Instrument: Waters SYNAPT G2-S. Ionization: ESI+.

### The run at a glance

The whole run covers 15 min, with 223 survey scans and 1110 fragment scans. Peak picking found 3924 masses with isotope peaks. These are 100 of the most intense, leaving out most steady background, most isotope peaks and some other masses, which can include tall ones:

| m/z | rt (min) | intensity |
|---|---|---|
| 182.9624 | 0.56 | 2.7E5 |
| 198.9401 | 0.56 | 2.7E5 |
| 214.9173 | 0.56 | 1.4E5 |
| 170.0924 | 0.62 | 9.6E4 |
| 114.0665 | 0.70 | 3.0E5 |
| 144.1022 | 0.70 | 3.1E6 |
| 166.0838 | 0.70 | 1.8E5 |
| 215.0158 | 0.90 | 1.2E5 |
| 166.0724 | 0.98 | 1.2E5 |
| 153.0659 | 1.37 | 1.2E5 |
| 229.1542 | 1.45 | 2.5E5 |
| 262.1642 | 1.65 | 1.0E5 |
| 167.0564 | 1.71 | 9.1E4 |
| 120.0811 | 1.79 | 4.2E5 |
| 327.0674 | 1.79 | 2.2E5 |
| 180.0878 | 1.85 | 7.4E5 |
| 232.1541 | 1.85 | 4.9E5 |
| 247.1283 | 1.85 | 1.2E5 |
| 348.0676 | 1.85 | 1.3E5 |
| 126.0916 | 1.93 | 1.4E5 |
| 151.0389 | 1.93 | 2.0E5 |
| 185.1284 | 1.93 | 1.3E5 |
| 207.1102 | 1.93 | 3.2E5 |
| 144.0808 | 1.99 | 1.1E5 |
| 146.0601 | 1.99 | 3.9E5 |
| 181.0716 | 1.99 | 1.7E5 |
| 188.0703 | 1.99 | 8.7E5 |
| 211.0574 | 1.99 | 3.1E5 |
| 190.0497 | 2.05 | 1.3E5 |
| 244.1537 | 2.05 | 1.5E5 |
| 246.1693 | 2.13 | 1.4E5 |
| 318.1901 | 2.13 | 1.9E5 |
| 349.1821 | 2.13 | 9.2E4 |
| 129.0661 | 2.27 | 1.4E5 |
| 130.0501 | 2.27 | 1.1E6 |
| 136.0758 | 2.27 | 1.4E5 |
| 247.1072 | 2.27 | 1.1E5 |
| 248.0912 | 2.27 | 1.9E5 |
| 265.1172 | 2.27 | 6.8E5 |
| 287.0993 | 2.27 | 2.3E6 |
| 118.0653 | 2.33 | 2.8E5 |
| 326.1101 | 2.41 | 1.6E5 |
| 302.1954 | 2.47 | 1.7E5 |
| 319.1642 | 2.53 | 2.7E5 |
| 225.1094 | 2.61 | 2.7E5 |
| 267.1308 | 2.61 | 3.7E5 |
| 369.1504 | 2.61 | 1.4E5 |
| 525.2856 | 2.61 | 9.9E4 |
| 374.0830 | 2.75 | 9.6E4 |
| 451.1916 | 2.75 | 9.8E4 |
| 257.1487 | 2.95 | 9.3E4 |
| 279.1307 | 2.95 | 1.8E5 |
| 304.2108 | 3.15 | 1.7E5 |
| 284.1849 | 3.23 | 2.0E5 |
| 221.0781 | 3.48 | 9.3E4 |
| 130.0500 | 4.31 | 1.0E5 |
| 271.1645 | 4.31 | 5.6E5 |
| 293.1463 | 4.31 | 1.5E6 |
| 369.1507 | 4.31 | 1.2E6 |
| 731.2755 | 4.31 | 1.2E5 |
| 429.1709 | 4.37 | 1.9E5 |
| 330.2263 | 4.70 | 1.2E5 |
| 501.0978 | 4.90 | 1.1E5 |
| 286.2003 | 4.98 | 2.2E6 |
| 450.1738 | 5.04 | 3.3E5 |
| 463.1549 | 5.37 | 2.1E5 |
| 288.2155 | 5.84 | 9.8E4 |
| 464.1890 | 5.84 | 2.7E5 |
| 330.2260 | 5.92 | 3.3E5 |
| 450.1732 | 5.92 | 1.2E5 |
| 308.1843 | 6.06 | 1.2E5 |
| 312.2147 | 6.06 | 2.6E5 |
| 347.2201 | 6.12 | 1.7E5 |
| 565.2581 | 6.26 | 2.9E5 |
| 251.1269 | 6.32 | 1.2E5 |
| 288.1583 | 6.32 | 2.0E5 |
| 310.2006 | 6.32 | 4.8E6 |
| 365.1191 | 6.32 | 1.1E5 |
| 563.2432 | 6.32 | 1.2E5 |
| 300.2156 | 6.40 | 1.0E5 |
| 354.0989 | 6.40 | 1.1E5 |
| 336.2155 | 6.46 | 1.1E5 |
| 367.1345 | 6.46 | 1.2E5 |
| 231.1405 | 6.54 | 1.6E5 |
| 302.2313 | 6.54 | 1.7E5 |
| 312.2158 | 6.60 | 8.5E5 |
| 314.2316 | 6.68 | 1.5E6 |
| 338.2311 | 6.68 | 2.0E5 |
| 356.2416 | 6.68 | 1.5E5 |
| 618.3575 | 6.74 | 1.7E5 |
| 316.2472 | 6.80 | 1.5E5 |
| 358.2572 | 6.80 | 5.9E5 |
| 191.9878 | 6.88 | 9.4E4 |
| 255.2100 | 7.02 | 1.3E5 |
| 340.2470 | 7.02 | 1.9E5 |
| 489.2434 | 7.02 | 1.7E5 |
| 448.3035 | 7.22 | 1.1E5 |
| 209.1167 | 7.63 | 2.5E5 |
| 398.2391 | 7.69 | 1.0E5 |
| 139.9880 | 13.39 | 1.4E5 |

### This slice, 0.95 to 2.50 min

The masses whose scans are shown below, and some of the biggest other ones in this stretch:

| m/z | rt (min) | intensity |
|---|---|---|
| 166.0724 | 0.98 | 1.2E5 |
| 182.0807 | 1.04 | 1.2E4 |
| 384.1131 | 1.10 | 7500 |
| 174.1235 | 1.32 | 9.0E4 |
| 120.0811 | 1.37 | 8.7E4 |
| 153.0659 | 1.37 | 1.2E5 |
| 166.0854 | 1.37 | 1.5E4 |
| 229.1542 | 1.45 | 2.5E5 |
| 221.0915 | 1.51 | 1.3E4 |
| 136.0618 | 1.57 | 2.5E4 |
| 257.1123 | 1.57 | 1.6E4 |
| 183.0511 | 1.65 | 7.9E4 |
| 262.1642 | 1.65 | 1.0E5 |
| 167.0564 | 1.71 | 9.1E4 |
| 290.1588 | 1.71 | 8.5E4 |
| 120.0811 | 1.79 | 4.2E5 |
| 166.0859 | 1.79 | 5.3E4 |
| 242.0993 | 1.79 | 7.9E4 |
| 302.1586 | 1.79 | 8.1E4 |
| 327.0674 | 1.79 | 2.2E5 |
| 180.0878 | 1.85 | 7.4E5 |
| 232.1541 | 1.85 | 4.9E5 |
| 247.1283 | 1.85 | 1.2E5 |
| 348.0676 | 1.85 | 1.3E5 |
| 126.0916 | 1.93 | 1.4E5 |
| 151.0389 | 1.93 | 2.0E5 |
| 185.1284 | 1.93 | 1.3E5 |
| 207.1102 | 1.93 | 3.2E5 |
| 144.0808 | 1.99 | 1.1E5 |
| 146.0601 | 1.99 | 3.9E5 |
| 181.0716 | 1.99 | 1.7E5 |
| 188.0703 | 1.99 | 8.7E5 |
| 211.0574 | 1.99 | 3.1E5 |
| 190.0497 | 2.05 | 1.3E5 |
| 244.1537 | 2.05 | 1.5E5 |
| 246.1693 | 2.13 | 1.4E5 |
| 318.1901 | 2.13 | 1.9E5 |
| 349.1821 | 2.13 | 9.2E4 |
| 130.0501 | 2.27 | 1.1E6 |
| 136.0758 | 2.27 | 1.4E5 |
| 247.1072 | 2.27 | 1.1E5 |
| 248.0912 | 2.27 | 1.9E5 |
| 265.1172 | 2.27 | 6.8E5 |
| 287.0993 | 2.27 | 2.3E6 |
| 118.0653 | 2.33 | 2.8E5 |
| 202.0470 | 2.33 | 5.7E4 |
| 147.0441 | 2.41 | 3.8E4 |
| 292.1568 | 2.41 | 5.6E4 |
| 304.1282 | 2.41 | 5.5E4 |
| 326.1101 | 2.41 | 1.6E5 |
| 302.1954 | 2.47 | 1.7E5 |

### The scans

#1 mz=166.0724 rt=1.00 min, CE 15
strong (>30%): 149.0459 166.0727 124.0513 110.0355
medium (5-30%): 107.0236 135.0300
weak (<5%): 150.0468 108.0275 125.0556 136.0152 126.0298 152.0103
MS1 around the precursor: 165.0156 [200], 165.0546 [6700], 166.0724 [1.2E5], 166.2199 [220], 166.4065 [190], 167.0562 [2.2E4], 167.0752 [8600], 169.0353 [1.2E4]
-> Ion C6H8N5O+, likely [M+H]+ of C6H7N5O; structure open. (p = 0.99). Class: Imidazopyrimidines.
Peak assignments:
166.0727 = precursor
149.0459 = C6H5N4O+
135.0300 = C5H3N4O+
124.0513 = C5H6N3O+
110.0355 = C4H4N3O+
107.0236 = C5H3N2O+
Ranked candidates for C6H7N5O [M+H]+:
1-Methylguanine, Cn1c(N)nc2nc[nH]c2c1=O 0.28
7-MeG, Cn1cnc2nc(N)nc(O)c21 0.06
2-amino-9-methanidyl-1,9-dihydropurin-9-ium-6-one, [CH2-][NH+]1C=Nc2c1nc(N)[nH]c2=O 0.05
not listed 0.61

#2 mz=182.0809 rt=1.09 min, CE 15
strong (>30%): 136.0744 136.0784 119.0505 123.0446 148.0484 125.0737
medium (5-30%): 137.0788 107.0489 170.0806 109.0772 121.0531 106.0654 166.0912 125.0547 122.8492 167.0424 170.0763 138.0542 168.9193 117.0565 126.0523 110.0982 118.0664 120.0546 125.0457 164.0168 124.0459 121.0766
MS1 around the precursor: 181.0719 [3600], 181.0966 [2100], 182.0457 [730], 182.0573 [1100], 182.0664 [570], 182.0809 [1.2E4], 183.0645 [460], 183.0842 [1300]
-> The ion is C9H12NO3+. (p = 0.99).
Peak assignments:
138.0542 = C7H8NO2+
136.0744 = C8H10NO+
123.0446 = C7H7O2+
119.0505 = C8H7O+
118.0664 = C8H8N+
107.0489 = C7H7O+
106.0654 = C7H8N+
Ranked candidates for C9H11NO3 [M+H]+:
Tyrosine, NC(Cc1ccc(O)cc1)C(=O)O 0.16
4,6,7-Trihydroxy-1,2,3,4-tetrahydroisoquinoline, Oc1cc2c(cc1O)C(O)CNC2 0.04
3-Hydroxyphenylalanine, NC(Cc1cccc(O)c1)C(=O)O 0.04
not listed 0.76

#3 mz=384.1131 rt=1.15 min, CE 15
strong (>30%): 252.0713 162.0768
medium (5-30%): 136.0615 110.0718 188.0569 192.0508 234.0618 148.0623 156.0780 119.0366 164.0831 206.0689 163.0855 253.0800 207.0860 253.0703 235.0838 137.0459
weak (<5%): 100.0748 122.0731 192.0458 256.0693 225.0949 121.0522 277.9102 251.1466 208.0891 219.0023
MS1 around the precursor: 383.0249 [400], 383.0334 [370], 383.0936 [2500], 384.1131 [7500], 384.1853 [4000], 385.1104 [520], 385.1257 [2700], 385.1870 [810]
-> C14H17N5O8, [M+H]+: S-N6-succinyladenosine or an isomer (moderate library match). O=C(O)CC(Nc1ncnc2c1ncn2C1OC(CO)C(O)C1O)C(=O)O.
Peak assignments:
148.0623 = C6H6N5+

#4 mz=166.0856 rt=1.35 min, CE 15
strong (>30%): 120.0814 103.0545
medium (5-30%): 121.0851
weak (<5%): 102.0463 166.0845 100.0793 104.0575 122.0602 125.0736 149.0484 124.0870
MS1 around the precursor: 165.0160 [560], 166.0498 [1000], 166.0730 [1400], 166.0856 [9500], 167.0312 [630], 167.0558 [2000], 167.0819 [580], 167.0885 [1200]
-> Phenylalanine, NC(Cc1ccccc1)C(=O)O; C9H11NO2, [M+H]+. No standard was run. (p = 0.92).
Peak assignments:
166.0845 = precursor
120.0814 = C8H10N+ phenylalanine immonium
103.0545 = C8H7+
Ranked candidates for C9H11NO2 [M+H]+:
Phenylalanine, NC(Cc1ccccc1)C(=O)O 0.92
not listed 0.08

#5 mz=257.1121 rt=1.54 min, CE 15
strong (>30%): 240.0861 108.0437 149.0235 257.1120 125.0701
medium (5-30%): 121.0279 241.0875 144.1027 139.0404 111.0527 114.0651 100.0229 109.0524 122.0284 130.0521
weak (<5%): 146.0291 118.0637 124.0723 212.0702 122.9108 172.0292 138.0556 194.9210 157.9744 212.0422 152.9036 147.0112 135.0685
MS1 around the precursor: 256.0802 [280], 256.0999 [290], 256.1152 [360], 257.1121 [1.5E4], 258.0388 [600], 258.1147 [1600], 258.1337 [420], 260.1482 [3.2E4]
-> Best ion formula, uncertain: C11H17N2O5+. (p = 0.65).
Peak assignments:
257.1120 = precursor
240.0861 = C11H14NO5+
149.0235 = C8H5O3+
144.1027 = C7H14NO2+
139.0404 = C7H7O3+
125.0701 = C6H9N2O+
121.0279 = C7H5O2+
108.0437 = C6H6NO+
Ranked candidates for C11H16N2O5 [M+H]+:
1-(beta-Ribofuranosyl)-1,4-dihydronicotinamide, NC(=O)C1=CN(C2OC(CO)C(O)C2O)C=CC1 0.47
not listed 0.53

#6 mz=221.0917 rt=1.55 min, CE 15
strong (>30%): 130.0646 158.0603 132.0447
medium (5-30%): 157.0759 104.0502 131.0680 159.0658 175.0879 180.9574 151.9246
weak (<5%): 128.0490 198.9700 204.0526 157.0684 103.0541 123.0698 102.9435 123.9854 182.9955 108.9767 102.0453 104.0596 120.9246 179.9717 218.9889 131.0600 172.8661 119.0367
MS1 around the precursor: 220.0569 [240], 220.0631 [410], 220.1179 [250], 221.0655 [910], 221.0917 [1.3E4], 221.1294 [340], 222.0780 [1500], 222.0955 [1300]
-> Ion C11H13N2O3+, likely [M+H]+ of C11H12N2O3; structure open. (p = 0.94).
Peak assignments:
175.0879 = C10H11N2O+
158.0603 = C10H8NO+
157.0759 = C10H9N2+
132.0447 = C8H6NO+
130.0646 = C9H8N+
128.0490 = C9H6N+
104.0502 = C7H6N+
103.0541 = C8H7+
Ranked candidates for C11H12N2O3 [M+H]+:
Oxindolylalanine, NC(CC1C(=O)Nc2ccccc21)C(=O)O 0.39
2-amino-3-(3-hydroxyindol-3-yl)propanoic acid, NC(CC1(O)C=Nc2ccccc21)C(=O)O 0.05
2-(3-amino-2-oxo-3,4-dihydro-1H-quinolin-4-yl)acetic acid, NC1C(=O)Nc2ccccc2C1CC(=O)O 0.04
NC1CC2(O)C(O)c3ccccc3N2C1=O (in silico) 0.03
not listed 0.49

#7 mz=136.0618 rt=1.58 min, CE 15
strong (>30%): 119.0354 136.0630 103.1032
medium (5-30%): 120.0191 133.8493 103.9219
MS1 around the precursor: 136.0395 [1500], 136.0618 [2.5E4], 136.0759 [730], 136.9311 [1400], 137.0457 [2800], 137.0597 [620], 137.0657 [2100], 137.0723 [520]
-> The ion is C5H6N5+. Possibly formed in the source. (p = 1.00).
Peak assignments:
136.0630 = precursor
119.0354 = C5H3N4+

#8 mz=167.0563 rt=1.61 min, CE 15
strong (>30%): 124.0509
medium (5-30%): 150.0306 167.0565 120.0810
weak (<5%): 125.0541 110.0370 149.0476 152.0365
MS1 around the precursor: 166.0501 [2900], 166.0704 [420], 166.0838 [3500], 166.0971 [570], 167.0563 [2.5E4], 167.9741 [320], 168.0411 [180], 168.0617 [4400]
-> Ion C6H7N4O2+, likely [M+H]+ of C6H6N4O2; structure open. (p = 0.99).
Peak assignments:
167.0565 = precursor
150.0306 = C6H4N3O2+
124.0509 = C5H6N3O+
Ranked candidates for C6H6N4O2 [M+H]+:
7-methylxanthine, Cn1cnc2nc(O)nc(O)c21 0.48
3-Methylxanthine, Cn1c(=O)[nH]c(=O)c2[nH]cnc21 0.07
9-Methylxanthine, Cn1cnc2c(=O)[nH]c(=O)[nH]c21 0.04
not listed 0.41

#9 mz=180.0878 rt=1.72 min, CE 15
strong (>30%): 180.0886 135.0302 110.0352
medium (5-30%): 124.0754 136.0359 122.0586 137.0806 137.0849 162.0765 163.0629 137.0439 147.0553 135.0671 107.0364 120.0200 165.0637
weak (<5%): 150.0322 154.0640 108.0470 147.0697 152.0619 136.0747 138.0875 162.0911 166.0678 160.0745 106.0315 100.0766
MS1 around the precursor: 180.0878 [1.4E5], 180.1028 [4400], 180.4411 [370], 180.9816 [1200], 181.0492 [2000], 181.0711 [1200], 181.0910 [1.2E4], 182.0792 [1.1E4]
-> Ion C7H10N5O+, likely [M+H]+ of C7H9N5O; structure open. (p = 0.94).
Peak assignments:
180.0886 = precursor
163.0629 = C7H7N4O+
162.0765 = C7H8N5+
135.0671 = C6H7N4+
135.0302 = C5H3N4O+
110.0352 = C4H4N3O+
Ranked candidates for C7H9N5O [M+H]+:
CN(C)c1nc2nc[nH]c2c(=O)[nH]1 0.26
8-(dimethylamino)-3,7-dihydropurin-2-one, CN(C)c1nc2[nH]c(=O)ncc2[nH]1 0.03
not listed 0.71

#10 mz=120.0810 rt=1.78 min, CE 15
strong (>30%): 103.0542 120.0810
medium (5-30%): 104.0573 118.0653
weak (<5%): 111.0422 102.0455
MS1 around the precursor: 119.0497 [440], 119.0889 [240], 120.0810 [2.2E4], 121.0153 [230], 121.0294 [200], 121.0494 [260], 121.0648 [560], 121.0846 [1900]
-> The ion is C8H10N+. (p = 1.00).
Peak assignments:
120.0810 = precursor
103.0542 = C8H7+

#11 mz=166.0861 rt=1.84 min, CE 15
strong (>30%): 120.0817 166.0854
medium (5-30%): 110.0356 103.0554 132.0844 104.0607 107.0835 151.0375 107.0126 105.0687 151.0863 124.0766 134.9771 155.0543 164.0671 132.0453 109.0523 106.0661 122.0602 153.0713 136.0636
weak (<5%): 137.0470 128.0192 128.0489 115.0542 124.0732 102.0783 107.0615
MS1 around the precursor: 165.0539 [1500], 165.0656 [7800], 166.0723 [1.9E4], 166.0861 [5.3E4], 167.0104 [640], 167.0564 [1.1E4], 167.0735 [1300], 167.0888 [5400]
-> The ion is C9H12NO2+. (p = 1.00).
Peak assignments:
166.0854 = precursor
132.0453 = C8H6NO+
124.0766 = C7H10NO+
122.0602 = C7H8NO+
120.0817 = C8H10N+
106.0661 = C7H8N+
105.0687 = C8H9+
103.0554 = C8H7+

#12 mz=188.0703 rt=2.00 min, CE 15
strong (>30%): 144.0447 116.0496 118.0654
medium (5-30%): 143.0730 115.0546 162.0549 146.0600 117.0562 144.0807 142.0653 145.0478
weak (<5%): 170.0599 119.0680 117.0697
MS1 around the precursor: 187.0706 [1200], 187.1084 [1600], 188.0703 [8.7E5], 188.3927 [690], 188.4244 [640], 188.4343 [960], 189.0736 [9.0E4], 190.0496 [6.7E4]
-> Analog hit: Methyl indole-3-carboxylate | COC(=O)c1c[nH]c2ccccc12 | [M+H]+ | delta +12.0000 | +C. So [M+H]+ of C11H9NO2. The scaffold is a hypothesis.
Peak assignments:
162.0549 = C9H8NO2+
146.0600 = C9H8NO+
144.0807 = C10H10N+
144.0447 = C9H6NO+
118.0654 = C8H8N+
117.0697 = C9H9+
116.0496 = C8H6N+

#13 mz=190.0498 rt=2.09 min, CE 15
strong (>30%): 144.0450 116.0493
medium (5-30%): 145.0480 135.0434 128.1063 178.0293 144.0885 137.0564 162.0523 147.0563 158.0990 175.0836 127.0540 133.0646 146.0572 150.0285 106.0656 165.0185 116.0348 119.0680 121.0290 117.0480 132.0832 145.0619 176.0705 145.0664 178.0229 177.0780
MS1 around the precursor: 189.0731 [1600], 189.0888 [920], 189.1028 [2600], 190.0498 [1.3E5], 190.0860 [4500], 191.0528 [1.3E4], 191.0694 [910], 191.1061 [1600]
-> The ion is C10H8NO3+. (p = 0.97).
Peak assignments:
144.0450 = C9H6NO+
135.0434 = C8H7O2+
121.0290 = C7H5O2+
116.0493 = C8H6N+
106.0656 = C7H8N+

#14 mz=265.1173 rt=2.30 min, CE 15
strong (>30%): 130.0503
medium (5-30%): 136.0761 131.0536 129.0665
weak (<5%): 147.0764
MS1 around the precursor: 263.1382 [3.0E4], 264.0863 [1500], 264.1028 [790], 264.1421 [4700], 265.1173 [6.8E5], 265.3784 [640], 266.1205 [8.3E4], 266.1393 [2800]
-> Phenylacetylglutamine, NC(=O)CCC(NC(=O)Cc1ccccc1)C(=O)O; C13H16N2O4, [M+H]+. No standard was run. (p = 0.94). Class: Carboxylic acids and derivatives.
Peak assignments:
136.0761 = C8H10NO+
130.0503 = C5H8NO3+
129.0665 = C5H9N2O2+
Ranked candidates for C13H16N2O4 [M+H]+:
Phenylacetylglutamine, NC(=O)CCC(NC(=O)Cc1ccccc1)C(=O)O 0.94
not listed 0.06

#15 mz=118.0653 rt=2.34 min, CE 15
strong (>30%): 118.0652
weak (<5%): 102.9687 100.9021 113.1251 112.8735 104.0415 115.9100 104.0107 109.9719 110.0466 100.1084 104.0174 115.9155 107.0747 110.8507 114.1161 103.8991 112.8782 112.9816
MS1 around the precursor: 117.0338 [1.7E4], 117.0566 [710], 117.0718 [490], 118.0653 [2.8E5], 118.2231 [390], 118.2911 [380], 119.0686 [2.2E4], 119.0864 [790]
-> Best ion formula, uncertain: C8H8N+. This scan alone may not settle the call.

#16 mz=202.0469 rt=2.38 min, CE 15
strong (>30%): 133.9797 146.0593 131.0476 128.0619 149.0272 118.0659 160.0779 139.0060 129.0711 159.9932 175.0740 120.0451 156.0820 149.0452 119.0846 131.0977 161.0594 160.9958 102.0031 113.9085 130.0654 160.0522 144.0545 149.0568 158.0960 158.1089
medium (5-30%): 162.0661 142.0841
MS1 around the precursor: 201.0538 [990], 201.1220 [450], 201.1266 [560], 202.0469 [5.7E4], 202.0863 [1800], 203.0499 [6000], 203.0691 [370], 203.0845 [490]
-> The ion is C9H9NNaO3+. Another ion of the same compound would help confirm this. Much of the strong signal is not assigned to this ion.

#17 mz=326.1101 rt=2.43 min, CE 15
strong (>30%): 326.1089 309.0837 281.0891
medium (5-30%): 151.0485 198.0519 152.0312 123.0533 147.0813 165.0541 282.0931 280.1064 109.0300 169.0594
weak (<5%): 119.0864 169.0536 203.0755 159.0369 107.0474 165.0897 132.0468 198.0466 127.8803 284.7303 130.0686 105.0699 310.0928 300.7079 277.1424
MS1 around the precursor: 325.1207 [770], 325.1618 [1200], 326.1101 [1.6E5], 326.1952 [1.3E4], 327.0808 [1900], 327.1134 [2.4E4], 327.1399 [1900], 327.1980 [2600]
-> [M+Na]+ of C15H17N3O4, probably indol-3-ylacetylglutamine, NC(=O)CCC(NC(=O)Cc1c[nH]c2ccccc12)C(=O)O. This scan alone may not settle the call. (p = 0.70).
Peak assignments:
326.1089 = precursor
309.0837 = C15H14N2NaO4+
281.0891 = C14H14N2NaO3+
280.1064 = C14H15N3NaO2+
169.0594 = C5H10N2NaO3+
165.0541 = C9H9O3+
159.0369 = C3H8N2NaO4+
152.0312 = C5H7NNaO3+
151.0485 = C5H8N2NaO2+
147.0813 = C10H11O+
123.0533 = C4H8N2NaO+
119.0864 = C9H11+
107.0474 = C5H8NaO+
105.0699 = C8H9+
Ranked candidates for C15H17N3O4 [M+Na]+:
indol-3-ylacetylglutamine, NC(=O)CCC(NC(=O)Cc1c[nH]c2ccccc12)C(=O)O 0.70
NC(=O)CCC(NC(=O)Cc1cc2ccccc2[nH]1)C(=O)O 0.03
not listed 0.27

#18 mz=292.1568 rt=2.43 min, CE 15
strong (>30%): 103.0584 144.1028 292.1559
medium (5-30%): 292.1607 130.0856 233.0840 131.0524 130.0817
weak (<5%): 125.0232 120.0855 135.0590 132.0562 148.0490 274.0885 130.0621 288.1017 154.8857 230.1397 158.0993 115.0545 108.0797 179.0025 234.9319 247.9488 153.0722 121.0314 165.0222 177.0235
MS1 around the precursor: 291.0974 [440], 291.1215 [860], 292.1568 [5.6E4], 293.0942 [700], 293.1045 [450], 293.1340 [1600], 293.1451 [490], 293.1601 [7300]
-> Formula candidates: C13H26NO4S+, score 0.73. The first would be C13H25NO4S as [M+H]+. Under C13H26NO4S+: fragment formulas: 233.0840 C10H17O4S+, 144.1028 C7H14NO2+, 131.0524 C6H11OS+, 130.0856 C6H12NO2+, 125.0232 C6H5O3+, 120.0855 C5H14NS+, 103.0584 C5H11S+. Losses from the precursor: C3H9N to 233.0840.

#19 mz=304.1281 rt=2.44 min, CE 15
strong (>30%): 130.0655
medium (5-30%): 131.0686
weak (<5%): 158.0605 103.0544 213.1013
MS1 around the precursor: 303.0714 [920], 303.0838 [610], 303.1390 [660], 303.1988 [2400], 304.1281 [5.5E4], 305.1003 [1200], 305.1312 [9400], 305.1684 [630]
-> Appears at about the same time as scan 17, and the two masses fit one molecule, C15H17N3O4, as [M+Na]+ there and [M+H]+ here. The ion is then C15H18N3O4+.
Peak assignments:
158.0605 = C10H8NO+
130.0655 = C9H8N+
Ranked candidates for C15H17N3O4 [M+H]+:
indol-3-ylacetylglutamine, NC(=O)CCC(NC(=O)Cc1c[nH]c2ccccc12)C(=O)O 0.21
NC(=O)C(CCC(=O)O)NC(=O)Cc1c[nH]c2ccccc12 (in silico) 0.03
not listed 0.76

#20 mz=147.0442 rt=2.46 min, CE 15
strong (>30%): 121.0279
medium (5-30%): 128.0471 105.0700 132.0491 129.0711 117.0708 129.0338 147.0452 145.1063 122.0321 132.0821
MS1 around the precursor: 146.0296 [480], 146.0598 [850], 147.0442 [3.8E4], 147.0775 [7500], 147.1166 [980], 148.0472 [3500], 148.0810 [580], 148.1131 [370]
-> Best ion formula, uncertain: C9H7O2+. (p = 0.71).
Peak assignments:
147.0452 = precursor
129.0338 = C9H5O+
121.0279 = C7H5O2+

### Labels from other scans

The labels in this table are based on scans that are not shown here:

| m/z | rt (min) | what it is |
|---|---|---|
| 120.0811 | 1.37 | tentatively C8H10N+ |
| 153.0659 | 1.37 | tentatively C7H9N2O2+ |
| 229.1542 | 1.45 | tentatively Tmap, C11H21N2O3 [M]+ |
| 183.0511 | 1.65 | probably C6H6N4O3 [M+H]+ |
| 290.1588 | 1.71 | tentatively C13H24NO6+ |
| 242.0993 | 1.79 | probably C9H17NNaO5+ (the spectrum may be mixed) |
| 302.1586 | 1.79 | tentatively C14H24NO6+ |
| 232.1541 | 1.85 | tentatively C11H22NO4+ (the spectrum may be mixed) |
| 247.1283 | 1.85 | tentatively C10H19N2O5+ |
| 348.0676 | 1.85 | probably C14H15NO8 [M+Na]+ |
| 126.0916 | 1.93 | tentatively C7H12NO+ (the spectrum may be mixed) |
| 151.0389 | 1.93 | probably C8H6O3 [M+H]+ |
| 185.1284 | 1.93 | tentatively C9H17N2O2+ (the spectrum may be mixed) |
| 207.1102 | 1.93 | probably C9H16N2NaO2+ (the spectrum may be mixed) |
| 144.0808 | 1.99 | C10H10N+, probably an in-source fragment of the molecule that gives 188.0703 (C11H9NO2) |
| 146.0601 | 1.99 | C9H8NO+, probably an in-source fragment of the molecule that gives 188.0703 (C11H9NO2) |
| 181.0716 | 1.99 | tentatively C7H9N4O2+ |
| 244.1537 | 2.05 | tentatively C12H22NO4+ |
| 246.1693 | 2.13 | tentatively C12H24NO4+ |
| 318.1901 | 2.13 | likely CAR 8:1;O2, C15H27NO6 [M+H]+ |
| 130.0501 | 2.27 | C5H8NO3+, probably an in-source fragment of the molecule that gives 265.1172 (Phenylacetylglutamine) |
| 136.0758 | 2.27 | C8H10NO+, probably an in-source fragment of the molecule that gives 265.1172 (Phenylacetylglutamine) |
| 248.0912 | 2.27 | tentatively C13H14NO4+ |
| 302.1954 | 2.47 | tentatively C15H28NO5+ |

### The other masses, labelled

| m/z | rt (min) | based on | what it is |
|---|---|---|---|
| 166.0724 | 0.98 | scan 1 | probably C6H7N5O [M+H]+ |
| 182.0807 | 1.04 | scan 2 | C9H12NO3+ |
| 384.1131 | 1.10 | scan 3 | tentatively S-N6-succinyladenosine or an isomer, C14H17N5O8 [M+H]+ |
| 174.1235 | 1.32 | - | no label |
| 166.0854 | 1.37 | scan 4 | Phenylalanine, C9H11NO2 [M+H]+ |
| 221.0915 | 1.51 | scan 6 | probably C11H12N2O3 [M+H]+ |
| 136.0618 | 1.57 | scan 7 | C5H6N5+ |
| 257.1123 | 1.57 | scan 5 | tentatively C11H17N2O5+ |
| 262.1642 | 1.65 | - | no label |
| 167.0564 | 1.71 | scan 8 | probably C6H6N4O2 [M+H]+ |
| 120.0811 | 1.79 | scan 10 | C8H10N+ |
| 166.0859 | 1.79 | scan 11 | C9H12NO2+ |
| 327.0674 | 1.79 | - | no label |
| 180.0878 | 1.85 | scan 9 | probably C7H9N5O [M+H]+ |
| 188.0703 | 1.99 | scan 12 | probably C11H9NO2 [M+H]+ |
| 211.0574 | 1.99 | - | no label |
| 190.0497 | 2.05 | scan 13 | C10H8NO3+ |
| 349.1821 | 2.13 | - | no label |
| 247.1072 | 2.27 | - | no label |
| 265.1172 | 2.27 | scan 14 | Phenylacetylglutamine, C13H16N2O4 [M+H]+ |
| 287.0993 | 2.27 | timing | probably [M+Na]+ of the molecule that gives 265.1172 (Phenylacetylglutamine) |
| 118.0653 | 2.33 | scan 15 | tentatively C8H8N+ |
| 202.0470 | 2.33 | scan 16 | probably C9H9NNaO3+ (the spectrum may be mixed) |
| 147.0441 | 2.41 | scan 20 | tentatively C9H7O2+ |
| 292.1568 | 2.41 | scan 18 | no label |
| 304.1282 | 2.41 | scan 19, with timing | probably [M+H]+ of the molecule that gives 326.1101 (likely indol-3-ylacetylglutamine) |
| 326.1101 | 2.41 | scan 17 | likely indol-3-ylacetylglutamine, C15H17N3O4 [M+Na]+ |

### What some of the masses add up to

- At 1.99 min, 3 masses probably come from one molecule, C11H9NO2: 188.0703 [M+H]+, 144.0808 fragment and 146.0601 fragment.
- At 2.27 min, 4 masses probably come from one molecule, Phenylacetylglutamine (C13H16N2O4): 265.1172 [M+H]+, 287.0993 [M+Na]+, 130.0501 fragment and 136.0758 fragment.
- At 2.41 min, 2 masses probably come from one molecule, likely indol-3-ylacetylglutamine (C15H17N3O4): 326.1101 [M+Na]+ and 304.1282 [M+H]+.